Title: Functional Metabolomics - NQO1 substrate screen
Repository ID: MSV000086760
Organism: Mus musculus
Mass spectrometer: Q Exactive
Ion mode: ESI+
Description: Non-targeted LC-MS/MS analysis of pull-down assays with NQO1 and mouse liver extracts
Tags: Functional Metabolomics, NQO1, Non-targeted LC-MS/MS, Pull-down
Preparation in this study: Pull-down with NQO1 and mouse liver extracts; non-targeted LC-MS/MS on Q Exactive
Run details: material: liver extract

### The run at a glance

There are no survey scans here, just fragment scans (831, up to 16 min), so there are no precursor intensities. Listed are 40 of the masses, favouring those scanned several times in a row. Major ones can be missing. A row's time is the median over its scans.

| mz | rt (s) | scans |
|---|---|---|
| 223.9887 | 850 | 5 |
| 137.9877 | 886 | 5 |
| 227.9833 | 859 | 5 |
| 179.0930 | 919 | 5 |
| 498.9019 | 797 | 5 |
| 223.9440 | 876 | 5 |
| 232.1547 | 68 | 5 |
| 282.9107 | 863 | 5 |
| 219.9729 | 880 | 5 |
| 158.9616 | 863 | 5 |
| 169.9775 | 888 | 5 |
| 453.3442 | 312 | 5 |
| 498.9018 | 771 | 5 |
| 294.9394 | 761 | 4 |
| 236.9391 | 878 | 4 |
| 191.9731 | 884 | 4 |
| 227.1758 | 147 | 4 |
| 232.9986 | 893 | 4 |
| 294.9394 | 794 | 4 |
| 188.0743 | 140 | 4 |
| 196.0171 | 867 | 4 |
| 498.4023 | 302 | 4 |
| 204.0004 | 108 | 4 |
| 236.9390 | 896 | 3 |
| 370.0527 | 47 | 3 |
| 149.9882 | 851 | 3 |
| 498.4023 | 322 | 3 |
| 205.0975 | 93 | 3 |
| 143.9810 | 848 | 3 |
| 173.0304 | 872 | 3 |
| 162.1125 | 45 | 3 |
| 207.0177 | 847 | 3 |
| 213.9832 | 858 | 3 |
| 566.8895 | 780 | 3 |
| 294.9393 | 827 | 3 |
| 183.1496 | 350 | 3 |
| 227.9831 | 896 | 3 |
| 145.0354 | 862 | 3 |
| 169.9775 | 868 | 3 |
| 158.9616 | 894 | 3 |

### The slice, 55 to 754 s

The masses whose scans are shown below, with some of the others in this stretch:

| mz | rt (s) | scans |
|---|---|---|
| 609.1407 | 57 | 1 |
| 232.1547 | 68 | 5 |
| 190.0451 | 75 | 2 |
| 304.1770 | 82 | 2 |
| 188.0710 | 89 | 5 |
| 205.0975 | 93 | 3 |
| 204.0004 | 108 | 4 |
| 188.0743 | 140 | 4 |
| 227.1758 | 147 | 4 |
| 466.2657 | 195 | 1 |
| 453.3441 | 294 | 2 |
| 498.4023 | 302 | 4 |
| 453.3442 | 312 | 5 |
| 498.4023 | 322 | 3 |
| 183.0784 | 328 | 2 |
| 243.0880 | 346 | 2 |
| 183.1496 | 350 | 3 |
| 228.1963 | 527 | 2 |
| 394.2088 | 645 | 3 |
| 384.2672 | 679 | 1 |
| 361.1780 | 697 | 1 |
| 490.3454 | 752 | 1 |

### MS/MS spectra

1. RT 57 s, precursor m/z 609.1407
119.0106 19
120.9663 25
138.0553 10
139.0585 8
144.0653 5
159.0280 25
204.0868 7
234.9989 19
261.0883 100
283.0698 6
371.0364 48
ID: Unassigned.

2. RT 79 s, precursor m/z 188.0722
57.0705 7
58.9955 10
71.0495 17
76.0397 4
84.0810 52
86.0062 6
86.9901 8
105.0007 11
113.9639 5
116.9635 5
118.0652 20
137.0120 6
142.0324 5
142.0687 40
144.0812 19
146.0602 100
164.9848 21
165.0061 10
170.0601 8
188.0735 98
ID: Mass differences fit CO2 to 144.0812.

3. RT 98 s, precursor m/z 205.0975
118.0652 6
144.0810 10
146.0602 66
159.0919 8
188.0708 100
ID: Putatively Tryptophan (C11H12N2O2, [M+H]+): NC(Cc1c[nH]c2ccccc12)C(=O)O Ambiguous: O=C(O)CNCc1c[nH]c2ccccc12 fits too.
Fragment ions:
- 188.0708 C11H10NO2+ loss of NH3
- 159.0919 C10H11N2+ loss of CH2O2
- 146.0602 C9H8NO+ loss of C2H5NO
- 144.0810 C10H10N+ loss of CH3NO2
- 118.0652 C8H8N+ loss of C3H5NO2

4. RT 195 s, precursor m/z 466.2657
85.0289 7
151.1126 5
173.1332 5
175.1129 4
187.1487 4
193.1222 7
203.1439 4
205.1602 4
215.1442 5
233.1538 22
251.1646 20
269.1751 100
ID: Likely Atractyloside A, CC(C)(OC1OC(CO)C(O)C(O)C1O)C1CCC(O)(CO)C2CC(=O)C(C)(O)C2C1 or a close isomer (C21H36O10, [M+NH4]+). Likely class: Prenol lipids.
Fragment ions:
- 269.1751 C15H25O4+
- 251.1646 C15H23O3+
- 233.1538 C15H21O2+
- 215.1442 C15H19O+
- 203.1439 C14H19O+
- 193.1222 C12H17O2+
- 187.1487 C14H19+
- 175.1129 C12H15O+
- 173.1332 C13H17+
- 151.1126 C10H15O+
- 85.0289 C4H5O2+

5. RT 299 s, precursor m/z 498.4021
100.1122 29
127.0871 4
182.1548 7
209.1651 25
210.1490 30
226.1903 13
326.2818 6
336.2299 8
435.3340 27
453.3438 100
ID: Tentative composition C25H56NO8+. This spectrum alone may not be enough to confirm it.
Fragment ions:
- 453.3438 C23H49O8+ loss of C2H7N
- 210.1490 C12H20NO2+
- 182.1548 C11H20NO+

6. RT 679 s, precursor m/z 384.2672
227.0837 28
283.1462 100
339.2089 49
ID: Mass differences fit C2H7N to 339.2089. Formula candidates: C21H39NO3P+, score 0.11.

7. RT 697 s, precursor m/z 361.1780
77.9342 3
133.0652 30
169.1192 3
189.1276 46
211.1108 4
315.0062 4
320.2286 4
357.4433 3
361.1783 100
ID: Tentative composition C22H26NaO3+.
Fragment ions:
- 361.1783 C22H26NaO3+ (precursor)
- 189.1276 C13H17O+
- 169.1192 C8H18NaO2+
- 133.0652 C9H9O+

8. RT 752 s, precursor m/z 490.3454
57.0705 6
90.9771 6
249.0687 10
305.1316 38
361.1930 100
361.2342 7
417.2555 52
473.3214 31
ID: Tentative composition C29H49NO3P+.
Fragment ions:
- 417.2555 C25H38O3P+ loss of C4H11N
- 361.1930 C21H30O3P+
- 249.0687 C13H14O3P+
- 57.0705 C4H9+

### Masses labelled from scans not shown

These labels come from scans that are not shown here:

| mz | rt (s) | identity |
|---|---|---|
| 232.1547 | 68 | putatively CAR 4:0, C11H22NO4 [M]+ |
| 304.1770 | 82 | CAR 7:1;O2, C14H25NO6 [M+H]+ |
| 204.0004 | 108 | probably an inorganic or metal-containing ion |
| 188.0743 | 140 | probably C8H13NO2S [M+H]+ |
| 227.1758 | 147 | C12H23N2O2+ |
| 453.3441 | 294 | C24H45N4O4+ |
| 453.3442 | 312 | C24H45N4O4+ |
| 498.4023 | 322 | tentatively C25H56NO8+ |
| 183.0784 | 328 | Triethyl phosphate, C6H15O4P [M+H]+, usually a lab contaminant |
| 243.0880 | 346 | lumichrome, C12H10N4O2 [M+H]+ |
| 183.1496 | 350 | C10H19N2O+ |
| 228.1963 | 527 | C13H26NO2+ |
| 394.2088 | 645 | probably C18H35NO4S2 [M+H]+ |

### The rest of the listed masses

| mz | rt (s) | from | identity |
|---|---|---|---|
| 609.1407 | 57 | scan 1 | unlabelled |
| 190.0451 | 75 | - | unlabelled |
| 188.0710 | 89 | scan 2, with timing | probably [M+H-NH3]+ of the molecule that gives 205.0975 (putatively Tryptophan or an isomer) |
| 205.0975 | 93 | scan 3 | putatively Tryptophan or an isomer, C11H12N2O2 [M+H]+ |
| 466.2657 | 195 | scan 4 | likely Atractyloside A or an isomer, C21H36O10 [M+NH4]+ |
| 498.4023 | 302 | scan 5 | tentatively C25H56NO8+ |
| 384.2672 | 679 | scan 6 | unlabelled |
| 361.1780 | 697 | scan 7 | tentatively C22H26NaO3+ |
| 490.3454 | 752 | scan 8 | tentatively C29H49NO3P+ |

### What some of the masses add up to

- At 93 s, 2 masses probably come from one molecule, putatively Tryptophan or an isomer (C11H12N2O2): 205.0975 [M+H]+ and 188.0710 [M+H-NH3]+.